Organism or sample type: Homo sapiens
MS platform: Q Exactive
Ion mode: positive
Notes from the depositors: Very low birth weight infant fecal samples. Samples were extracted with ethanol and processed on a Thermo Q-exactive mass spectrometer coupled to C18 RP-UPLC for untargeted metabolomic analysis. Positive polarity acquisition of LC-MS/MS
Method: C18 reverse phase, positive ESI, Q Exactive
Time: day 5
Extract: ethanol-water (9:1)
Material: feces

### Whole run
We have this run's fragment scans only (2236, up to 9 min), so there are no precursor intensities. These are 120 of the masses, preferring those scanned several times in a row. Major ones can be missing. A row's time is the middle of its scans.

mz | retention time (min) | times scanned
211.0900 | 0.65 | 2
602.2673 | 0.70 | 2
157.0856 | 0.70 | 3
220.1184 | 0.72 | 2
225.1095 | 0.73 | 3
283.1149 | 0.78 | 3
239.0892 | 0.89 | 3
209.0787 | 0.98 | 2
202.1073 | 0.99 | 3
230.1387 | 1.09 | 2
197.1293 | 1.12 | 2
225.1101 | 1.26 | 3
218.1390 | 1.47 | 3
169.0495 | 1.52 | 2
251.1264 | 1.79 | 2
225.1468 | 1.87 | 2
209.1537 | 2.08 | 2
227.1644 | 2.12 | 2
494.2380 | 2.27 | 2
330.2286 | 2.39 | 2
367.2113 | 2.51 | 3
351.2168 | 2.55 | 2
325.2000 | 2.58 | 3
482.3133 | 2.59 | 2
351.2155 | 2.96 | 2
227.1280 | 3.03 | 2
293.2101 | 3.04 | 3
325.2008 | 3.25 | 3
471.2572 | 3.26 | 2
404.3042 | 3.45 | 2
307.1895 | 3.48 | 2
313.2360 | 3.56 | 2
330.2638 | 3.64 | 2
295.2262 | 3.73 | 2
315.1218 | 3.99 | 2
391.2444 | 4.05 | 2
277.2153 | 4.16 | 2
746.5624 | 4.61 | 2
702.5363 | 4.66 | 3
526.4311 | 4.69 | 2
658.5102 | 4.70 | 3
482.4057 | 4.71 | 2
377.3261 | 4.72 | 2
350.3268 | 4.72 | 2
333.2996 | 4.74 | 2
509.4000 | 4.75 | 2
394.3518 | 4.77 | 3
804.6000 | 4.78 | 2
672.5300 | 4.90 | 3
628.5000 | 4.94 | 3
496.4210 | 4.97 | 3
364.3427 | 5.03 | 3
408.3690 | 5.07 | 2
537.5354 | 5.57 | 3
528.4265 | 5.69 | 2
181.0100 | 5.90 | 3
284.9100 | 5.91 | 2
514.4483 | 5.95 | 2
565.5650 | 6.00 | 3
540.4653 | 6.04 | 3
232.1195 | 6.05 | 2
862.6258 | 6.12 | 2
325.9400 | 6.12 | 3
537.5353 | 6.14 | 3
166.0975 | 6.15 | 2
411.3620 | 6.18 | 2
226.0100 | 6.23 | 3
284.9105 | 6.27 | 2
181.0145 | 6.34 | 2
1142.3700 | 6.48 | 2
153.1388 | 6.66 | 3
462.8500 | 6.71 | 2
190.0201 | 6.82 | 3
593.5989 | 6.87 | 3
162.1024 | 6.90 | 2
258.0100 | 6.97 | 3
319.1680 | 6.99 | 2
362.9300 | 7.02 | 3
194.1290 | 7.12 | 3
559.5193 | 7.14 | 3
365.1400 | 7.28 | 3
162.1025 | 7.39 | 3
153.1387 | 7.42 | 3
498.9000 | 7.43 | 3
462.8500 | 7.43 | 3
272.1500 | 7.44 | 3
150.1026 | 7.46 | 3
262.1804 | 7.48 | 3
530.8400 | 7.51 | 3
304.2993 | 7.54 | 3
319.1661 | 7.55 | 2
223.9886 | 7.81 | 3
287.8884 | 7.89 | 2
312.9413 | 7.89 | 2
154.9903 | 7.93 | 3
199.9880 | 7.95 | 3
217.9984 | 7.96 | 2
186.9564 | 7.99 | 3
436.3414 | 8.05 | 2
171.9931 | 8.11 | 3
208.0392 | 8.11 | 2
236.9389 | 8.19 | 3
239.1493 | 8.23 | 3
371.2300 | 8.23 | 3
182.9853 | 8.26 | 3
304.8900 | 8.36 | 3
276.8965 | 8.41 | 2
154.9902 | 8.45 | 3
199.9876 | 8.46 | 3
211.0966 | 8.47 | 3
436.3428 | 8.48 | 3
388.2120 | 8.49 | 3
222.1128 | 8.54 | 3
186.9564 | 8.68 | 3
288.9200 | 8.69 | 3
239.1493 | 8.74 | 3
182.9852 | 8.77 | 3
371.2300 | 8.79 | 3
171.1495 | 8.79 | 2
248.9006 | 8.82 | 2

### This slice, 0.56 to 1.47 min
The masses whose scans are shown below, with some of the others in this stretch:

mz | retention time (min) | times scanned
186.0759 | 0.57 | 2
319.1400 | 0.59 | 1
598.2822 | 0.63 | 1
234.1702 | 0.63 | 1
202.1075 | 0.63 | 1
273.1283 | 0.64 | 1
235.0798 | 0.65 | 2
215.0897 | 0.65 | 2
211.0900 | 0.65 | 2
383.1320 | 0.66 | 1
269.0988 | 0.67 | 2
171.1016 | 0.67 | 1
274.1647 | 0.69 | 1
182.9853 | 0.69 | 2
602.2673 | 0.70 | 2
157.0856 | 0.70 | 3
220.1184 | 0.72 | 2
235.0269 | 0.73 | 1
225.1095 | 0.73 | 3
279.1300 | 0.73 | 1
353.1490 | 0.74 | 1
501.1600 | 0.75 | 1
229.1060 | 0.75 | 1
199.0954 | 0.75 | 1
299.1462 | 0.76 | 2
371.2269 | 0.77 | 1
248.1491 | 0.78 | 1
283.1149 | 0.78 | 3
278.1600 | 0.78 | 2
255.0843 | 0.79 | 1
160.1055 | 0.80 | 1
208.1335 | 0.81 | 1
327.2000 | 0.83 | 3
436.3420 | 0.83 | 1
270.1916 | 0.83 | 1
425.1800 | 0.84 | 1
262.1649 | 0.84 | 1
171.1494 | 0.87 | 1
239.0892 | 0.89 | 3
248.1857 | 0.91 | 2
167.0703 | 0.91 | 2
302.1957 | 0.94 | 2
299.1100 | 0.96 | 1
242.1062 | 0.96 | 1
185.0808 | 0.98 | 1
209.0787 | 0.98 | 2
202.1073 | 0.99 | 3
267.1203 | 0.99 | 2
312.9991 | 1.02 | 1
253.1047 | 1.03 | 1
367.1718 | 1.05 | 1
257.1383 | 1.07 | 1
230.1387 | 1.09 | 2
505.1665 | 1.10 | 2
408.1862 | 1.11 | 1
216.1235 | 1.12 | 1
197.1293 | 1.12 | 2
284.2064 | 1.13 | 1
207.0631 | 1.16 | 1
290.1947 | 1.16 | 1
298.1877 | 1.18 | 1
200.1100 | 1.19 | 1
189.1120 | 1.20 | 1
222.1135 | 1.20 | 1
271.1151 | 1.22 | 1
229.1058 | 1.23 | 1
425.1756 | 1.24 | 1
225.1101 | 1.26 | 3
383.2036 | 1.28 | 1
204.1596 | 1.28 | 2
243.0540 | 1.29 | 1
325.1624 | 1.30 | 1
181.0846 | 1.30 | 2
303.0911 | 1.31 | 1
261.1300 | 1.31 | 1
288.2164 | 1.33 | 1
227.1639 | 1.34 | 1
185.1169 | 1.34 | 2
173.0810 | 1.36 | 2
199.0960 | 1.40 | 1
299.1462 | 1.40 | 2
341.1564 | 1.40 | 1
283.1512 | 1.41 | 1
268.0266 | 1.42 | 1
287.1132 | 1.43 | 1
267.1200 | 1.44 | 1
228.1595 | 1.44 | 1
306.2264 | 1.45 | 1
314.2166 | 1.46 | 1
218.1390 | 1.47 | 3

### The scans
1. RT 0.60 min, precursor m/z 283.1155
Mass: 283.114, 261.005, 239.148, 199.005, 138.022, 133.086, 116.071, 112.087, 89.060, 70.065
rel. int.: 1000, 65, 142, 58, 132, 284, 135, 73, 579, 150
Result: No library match. Formula candidates: C10H15N6O4+ 0.09. Low-mass fragments fit 116.071 C5H10NO2+, 112.087 C5H10N3+, 89.060 C4H9O2+, 70.065 C4H8N+. Possible markers: 89.060 (polyethylene glycol unit), 70.065 (proline immonium).

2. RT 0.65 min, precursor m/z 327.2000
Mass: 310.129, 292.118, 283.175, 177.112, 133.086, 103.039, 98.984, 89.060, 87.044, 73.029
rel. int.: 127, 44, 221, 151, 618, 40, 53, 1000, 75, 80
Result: [M+H]+ of C14H30O8; best candidate, uncertain: heptaethylene glycol, OCCOCCOCCOCCOCCOCCOCCO. Class: Organooxygen compounds.
Candidates for C14H30O8 [M+H]+, with the chance of each:
- 0.58 heptaethylene glycol, OCCOCCOCCOCCOCCOCCOCCO
- 0.42 something else
Peak assignments:
- 283.175: C12H27O7+ (loss of C2H4O)
- 177.112: C8H17O4+ (loss of C6H14O4)
- 133.086: C6H13O3+ (loss of C8H18O5)
- 89.060: C4H9O2+
- 87.044: C4H7O2+
- 73.029: C3H5O2+

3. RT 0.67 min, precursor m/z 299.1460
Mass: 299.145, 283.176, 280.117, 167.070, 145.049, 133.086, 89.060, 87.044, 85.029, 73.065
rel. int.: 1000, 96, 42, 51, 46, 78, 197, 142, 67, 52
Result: Best ion formula, uncertain: C13H24NaO6+. A better scan would help confirm this.
Peak assignments:
- 299.145: C13H24NaO6+ (precursor)
- 145.049: C6H9O4+ (loss of C7H15NaO2)
- 133.086: C6H13O3+ (loss of C7H11NaO3)
- 89.060: C4H9O2+
- 87.044: C4H7O2+
- 85.029: C4H5O2+
- 73.065: C4H9O+

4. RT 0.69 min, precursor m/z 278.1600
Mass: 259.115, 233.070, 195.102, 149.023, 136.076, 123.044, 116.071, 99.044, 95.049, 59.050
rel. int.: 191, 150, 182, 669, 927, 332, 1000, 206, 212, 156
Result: Best ion formula, uncertain: C12H24NO6+.
Peak assignments:
- 195.102: C11H15O3+
- 149.023: C8H5O3+
- 123.044: C7H7O2+
- 99.044: C5H7O2+ (loss of C7H17NO4)
- 95.049: C6H7O+
- 59.050: C3H7O+

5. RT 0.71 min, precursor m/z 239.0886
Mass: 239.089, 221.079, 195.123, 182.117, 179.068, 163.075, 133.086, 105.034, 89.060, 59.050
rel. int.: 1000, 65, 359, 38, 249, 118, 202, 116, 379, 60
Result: Best ion formula, uncertain: C10H16NaO5+. A better scan would help confirm this.
Peak assignments:
- 239.089: C10H16NaO5+ (precursor)
- 221.079: C10H14NaO4+ (loss of H2O)
- 179.068: C8H12NaO3+ (loss of C2H4O2)
- 163.075: C10H11O2+
- 133.086: C6H13O3+ (loss of C4H3NaO2)
- 105.034: C7H5O+
- 89.060: C4H9O2+ (loss of C6H7NaO3)
- 59.050: C3H7O+ (loss of C7H9NaO4)

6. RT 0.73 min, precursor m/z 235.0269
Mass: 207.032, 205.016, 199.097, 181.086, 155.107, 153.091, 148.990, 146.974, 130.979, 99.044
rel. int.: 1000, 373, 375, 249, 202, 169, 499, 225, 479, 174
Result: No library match. No confident formula. Neutral losses: CO to 207.032, CH2O to 205.016.

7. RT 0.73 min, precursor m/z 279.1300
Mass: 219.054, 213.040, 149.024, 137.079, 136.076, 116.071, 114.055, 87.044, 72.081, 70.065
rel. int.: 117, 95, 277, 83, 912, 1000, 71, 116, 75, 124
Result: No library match. No confident formula. Low-mass fragments fit 116.071 C5H10NO2+, 114.055 C5H8NO2+, 87.044 C4H7O2+, 72.081 C4H10N+, 70.065 C4H8N+.

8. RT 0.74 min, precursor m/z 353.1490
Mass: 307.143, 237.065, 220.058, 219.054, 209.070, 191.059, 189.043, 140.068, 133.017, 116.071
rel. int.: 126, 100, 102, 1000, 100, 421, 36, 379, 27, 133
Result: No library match. Formula candidates: C12H25N4O6S+ 0.15. Neutral losses: CH2O2 to 307.143. Low-mass fragments fit 116.071 C5H10NO2+.

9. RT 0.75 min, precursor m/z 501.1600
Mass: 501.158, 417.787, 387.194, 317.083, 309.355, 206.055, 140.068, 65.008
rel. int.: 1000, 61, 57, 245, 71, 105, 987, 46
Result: Best ion formula, uncertain: C20H30NaO13+. A better scan would help confirm this.

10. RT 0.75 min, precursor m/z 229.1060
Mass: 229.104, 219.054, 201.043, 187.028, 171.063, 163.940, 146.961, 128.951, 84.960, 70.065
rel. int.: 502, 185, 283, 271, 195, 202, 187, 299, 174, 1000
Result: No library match. No confident formula. Low-mass fragments fit 70.065 C4H8N+. Possible markers: 70.065 (proline immonium).

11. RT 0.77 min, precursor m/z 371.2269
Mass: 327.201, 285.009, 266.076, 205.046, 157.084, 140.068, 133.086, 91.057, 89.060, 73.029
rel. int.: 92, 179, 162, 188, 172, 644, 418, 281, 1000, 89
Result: Composition C16H35O9+; not identified further. A better scan would help confirm this.

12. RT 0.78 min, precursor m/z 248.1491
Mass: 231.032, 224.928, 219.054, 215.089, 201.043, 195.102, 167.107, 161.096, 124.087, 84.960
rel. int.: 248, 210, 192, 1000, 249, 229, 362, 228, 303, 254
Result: Best ion formula, uncertain: C11H22NO5+. A better scan would help confirm this.

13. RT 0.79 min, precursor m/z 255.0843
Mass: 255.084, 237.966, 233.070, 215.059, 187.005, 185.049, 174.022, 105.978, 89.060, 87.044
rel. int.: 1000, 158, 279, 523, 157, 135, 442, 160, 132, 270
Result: Best ion formula, uncertain: C10H16NaO6+. A better scan would help confirm this. Much of the strong signal is not assigned to this ion.

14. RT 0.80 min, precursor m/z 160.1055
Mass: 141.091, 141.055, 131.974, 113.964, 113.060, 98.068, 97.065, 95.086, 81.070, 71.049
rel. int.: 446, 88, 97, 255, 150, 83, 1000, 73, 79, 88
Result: Likely formula C8H14O3 ([M+H]+, ion C8H15O3+). The selected precursor is its M+1 isotope peak.

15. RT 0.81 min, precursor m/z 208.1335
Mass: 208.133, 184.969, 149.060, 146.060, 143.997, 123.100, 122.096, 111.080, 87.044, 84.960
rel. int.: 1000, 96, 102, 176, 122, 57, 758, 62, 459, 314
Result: Likely formula C12H18NO2 ([M]+, ion C12H18NO2+).
Candidates for C12H18NO2 [M]+, with the chance of each:
- 0.35 4-(2,4,6-trimethylpyridin-1-ium-1-yl)butanoic acid, Cc1cc(C)[n+](CCCC(=O)O)c(C)c1
- 0.65 something else
Peak assignments:
- 208.133: C12H18NO2+ (precursor)
- 149.060: C9H9O2+ (loss of C3H9N)
- 146.060: C9H8NO+
- 122.096: C8H12N+ (loss of C4H6O2)
- 111.080: C7H11O+ (loss of C5H7NO)
- 87.044: C4H7O2+ (loss of C8H11N)

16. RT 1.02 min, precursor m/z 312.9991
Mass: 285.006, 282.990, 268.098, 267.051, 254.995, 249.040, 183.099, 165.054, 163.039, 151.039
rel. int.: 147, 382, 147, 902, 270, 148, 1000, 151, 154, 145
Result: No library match. No confident formula. Neutral losses: CO to 285.006, CH2O to 282.990.

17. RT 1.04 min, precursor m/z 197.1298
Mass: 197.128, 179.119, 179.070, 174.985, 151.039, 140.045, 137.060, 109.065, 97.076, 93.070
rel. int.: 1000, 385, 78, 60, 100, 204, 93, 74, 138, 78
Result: Likely formula C10H16N2O2 ([M+H]+, ion C10H17N2O2+).
Peak assignments:
- 197.128: C10H17N2O2+ (precursor)
- 179.119: C10H15N2O+ (loss of H2O)
- 137.060: C8H9O2+ (loss of C2H8N2)
- 109.065: C7H9O+ (loss of C3H8N2O)
- 97.076: C5H9N2+ (loss of C5H8O2)
- 93.070: C7H9+ (loss of C3H8N2O2)

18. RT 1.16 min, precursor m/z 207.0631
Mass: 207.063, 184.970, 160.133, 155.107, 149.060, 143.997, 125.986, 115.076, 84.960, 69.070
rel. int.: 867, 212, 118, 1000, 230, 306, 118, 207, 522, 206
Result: Composition C9H12NaO4+; not identified further. Another ion of the same compound would help confirm this. Much of the strong signal is not assigned to this ion.

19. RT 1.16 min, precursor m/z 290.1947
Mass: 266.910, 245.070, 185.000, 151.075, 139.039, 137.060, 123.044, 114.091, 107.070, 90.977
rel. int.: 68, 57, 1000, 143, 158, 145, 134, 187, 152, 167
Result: Best ion formula, uncertain: C14H28NO5+. A better scan would help confirm this. Much of the strong signal is not assigned to this ion.

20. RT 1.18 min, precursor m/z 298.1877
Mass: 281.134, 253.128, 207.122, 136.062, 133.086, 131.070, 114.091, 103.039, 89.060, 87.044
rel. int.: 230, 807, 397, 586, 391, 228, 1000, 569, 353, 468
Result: Best ion formula, uncertain: C12H28NO7+. A better scan would help confirm this.
Peak assignments:
- 253.128: C10H21O7+ (loss of C2H7N)
- 207.122: C9H19O5+ (loss of C3H9NO2)
- 133.086: C6H13O3+ (loss of C6H15NO4)
- 131.070: C6H11O3+
- 103.039: C4H7O3+
- 89.060: C4H9O2+
- 87.044: C4H7O2+

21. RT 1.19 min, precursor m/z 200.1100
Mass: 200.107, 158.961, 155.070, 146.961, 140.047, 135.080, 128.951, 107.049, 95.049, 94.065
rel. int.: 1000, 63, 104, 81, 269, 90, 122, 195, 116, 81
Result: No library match. No confident formula. Low-mass fragments fit 94.065 C6H8N+.

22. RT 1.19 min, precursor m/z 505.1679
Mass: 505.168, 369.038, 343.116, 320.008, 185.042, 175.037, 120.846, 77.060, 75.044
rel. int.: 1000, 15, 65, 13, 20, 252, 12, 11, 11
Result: Likely formula C23H30O11 ([M+Na]+, ion C23H30NaO11+).
Candidates for C23H30O11 [M+Na]+, with the chance of each:
- 0.15 COc1cc(C(CO)C(O)c2ccc(OC3OC(CO)C(O)C(O)C3O)c(OC)c2)ccc1O
- 0.85 something else
Peak assignments:
- 505.168: C23H30NaO11+ (precursor)
- 343.116: C17H20NaO6+ (loss of C6H10O5)
- 185.042: C6H10NaO5+
- 175.037: C8H8NaO3+
- 77.060: C3H9O2+
- 75.044: C3H7O2+

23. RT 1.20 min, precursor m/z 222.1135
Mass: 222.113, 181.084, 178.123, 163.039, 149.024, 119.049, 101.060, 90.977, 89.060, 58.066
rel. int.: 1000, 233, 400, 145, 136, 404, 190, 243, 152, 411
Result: Best ion formula, uncertain: C12H16NO3+.
Peak assignments:
- 222.113: C12H16NO3+ (precursor)
- 178.123: C11H16NO+ (loss of CO2)
- 163.039: C9H7O3+ (loss of C3H9N)
- 149.024: C8H5O3+ (loss of C4H11N)
- 119.049: C8H7O+ (loss of C4H9NO2)
- 101.060: C5H9O2+ (loss of C7H7NO)
- 58.066: C3H8N+ (loss of C9H8O3)

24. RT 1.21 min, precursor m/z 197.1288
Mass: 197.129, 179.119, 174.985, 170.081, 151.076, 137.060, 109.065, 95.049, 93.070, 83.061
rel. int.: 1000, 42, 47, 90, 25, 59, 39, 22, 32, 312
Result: Best ion formula, uncertain: C10H17N2O2+.
Peak assignments:
- 197.129: C10H17N2O2+ (precursor)
- 179.119: C10H15N2O+ (loss of H2O)
- 151.076: C9H11O2+ (loss of CH6N2)
- 137.060: C8H9O2+ (loss of C2H8N2)
- 109.065: C7H9O+ (loss of C3H8N2O)
- 95.049: C6H7O+ (loss of C4H10N2O)
- 93.070: C7H9+ (loss of C3H8N2O2)
- 83.061: C4H7N2+ (loss of C6H10O2)

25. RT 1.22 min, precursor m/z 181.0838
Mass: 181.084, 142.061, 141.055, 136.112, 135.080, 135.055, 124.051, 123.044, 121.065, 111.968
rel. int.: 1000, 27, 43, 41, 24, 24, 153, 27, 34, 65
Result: Best ion formula, uncertain: C8H14NaO3+. A better scan would help confirm this.

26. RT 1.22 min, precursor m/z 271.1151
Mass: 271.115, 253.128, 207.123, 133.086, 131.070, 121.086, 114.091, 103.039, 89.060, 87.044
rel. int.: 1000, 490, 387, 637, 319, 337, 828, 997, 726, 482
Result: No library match. No confident formula. Low-mass fragments fit 121.086 C5H13O3+, 103.039 C4H7O3+, 89.060 C4H9O2+, 87.044 C4H7O2+. Possible markers: 89.060 (polyethylene glycol unit).

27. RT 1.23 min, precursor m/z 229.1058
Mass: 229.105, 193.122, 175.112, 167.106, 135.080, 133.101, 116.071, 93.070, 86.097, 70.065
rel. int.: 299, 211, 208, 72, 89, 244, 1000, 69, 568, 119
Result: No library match. No confident formula. Low-mass fragments fit 93.070 C7H9+, 86.097 C5H12N+, 70.065 C4H8N+. Possible markers: 86.097 (leucine or isoleucine immonium).

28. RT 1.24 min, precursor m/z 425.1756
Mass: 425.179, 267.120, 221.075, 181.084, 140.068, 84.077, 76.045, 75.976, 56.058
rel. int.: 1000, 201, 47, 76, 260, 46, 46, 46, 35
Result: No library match. No confident formula.

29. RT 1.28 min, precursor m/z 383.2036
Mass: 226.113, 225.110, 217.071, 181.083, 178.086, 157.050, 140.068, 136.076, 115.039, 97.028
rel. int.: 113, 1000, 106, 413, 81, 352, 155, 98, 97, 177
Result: Best ion formula, uncertain: C18H32NaO7+. The call may need more than this one scan.
Peak assignments:
- 225.110: C10H18NaO4+ (loss of C8H14O3)
- 217.071: C9H13O6+ (loss of C9H19NaO)
- 181.083: C8H14NaO3+
- 157.050: C7H9O4+
- 115.039: C5H7O3+
- 97.028: C5H5O2+

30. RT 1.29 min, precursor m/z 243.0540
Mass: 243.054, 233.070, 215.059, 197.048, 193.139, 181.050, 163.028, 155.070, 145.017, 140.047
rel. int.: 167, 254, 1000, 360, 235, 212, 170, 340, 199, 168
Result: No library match. Formula candidates: C10H12ClN2O3+ 0.30; C8H11N4O3S+ 0.13. Neutral losses: CO to 215.059, CH2O2 to 197.048.

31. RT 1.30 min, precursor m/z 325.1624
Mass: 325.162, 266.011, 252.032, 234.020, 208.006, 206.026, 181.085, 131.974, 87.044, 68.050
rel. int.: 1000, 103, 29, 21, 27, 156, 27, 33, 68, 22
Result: Composition C15H26NaO6+; not identified further. A better scan would help confirm this.

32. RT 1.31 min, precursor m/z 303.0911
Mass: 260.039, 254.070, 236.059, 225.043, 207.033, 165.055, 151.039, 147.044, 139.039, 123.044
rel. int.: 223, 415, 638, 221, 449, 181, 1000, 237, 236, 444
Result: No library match. No confident formula. Neutral losses: C6H6 to 225.043.

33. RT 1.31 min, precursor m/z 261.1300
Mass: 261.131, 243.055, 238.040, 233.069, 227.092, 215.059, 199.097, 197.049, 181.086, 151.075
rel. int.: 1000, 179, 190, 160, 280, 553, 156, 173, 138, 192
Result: Probably not a sample metabolite as such: calcium adduct ion, CaC10H25N2OS+.

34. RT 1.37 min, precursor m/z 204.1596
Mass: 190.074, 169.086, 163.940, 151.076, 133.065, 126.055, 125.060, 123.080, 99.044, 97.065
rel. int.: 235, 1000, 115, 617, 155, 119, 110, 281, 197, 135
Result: Best ion formula, uncertain: C10H22NO3+. Much of the strong signal is not assigned to this ion.

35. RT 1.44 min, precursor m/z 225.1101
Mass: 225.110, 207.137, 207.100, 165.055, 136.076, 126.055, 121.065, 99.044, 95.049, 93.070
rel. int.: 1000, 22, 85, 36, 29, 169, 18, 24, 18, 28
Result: Best ion formula, uncertain: C10H18NaO4+. A better scan would help confirm this.

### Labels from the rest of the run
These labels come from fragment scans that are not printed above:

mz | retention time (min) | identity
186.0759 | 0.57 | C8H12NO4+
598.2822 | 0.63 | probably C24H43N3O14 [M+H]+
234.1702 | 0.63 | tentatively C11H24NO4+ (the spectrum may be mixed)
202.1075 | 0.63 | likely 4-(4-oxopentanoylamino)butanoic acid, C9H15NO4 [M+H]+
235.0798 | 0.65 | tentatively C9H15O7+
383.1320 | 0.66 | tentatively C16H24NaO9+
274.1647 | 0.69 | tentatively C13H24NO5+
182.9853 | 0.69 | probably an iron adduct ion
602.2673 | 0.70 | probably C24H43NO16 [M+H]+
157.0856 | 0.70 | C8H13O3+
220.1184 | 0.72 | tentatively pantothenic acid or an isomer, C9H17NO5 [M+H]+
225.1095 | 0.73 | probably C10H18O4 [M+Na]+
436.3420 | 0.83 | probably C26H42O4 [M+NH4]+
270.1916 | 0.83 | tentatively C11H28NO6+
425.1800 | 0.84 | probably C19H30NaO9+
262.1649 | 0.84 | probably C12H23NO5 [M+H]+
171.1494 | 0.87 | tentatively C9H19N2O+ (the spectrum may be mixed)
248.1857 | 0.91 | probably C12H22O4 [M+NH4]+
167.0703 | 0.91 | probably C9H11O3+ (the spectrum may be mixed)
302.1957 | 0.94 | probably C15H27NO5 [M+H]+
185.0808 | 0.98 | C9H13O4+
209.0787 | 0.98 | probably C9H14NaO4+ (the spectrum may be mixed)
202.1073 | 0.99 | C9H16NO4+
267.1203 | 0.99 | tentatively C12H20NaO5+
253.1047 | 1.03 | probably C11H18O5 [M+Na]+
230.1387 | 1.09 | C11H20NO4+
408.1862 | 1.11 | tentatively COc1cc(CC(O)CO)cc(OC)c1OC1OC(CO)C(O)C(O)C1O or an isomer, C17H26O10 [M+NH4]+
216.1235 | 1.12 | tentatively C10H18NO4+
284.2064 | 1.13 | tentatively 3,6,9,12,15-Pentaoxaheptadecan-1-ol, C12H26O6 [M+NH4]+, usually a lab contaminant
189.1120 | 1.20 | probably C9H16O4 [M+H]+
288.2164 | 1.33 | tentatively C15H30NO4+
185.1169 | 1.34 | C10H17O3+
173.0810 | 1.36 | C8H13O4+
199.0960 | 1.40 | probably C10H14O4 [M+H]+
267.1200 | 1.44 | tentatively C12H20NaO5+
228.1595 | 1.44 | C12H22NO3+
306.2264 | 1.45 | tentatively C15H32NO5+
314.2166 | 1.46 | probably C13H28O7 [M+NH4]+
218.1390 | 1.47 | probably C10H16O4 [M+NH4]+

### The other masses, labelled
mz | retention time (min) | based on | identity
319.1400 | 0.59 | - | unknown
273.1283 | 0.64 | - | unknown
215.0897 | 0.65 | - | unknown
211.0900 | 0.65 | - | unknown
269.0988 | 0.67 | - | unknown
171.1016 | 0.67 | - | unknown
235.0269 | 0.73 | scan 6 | unknown
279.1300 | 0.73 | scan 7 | unknown
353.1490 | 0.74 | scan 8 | unknown
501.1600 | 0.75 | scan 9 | tentatively C20H30NaO13+
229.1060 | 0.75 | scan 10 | unknown
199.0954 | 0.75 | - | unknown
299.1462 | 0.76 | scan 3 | tentatively C13H24NaO6+
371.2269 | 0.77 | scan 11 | probably C16H35O9+
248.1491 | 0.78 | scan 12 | tentatively C11H22NO5+
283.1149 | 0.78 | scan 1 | unknown
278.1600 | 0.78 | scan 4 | tentatively C12H24NO6+
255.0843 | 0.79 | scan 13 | tentatively C10H16NaO6+ (the spectrum may be mixed)
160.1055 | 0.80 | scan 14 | perhaps an isotope peak of C8H15O3+
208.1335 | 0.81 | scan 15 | probably C12H18NO2 [M]+
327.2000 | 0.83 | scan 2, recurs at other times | tentatively heptaethylene glycol, C14H30O8 [M+H]+, usually a lab contaminant (perhaps background, or a peak's tail)
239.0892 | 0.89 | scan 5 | tentatively C10H16NaO5+
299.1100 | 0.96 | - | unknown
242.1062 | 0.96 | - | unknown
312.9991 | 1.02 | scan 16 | unknown
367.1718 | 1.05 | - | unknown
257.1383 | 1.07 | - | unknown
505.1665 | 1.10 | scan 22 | probably C23H30O11 [M+Na]+
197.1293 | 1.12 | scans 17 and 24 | probably C10H16N2O2 [M+H]+
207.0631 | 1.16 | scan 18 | probably C9H12NaO4+ (the spectrum may be mixed)
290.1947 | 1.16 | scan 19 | tentatively C14H28NO5+ (the spectrum may be mixed)
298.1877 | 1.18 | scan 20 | tentatively C12H28NO7+
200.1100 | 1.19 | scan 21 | unknown
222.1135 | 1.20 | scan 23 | tentatively C12H16NO3+
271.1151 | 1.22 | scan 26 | unknown
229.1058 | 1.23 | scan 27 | unknown
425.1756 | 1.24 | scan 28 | unknown
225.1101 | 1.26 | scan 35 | tentatively C10H18NaO4+
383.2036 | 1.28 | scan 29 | tentatively C18H32NaO7+
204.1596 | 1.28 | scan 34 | tentatively C10H22NO3+ (the spectrum may be mixed)
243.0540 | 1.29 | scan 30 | unknown
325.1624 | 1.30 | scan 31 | probably C15H26NaO6+
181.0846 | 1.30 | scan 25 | tentatively C8H14NaO3+
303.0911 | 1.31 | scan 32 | unknown
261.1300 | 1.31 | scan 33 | probably a calcium adduct ion
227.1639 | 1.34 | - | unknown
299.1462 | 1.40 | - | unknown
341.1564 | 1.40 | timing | probably [M+2Na-H]+ of the molecule that gives 314.2166 (C13H28O7)
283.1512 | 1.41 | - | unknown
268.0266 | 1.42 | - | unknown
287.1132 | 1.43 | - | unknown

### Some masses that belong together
- At 1.46 min, 2 masses probably come from one molecule, C13H28O7: 314.2166 [M+NH4]+ and 341.1564 [M+2Na-H]+.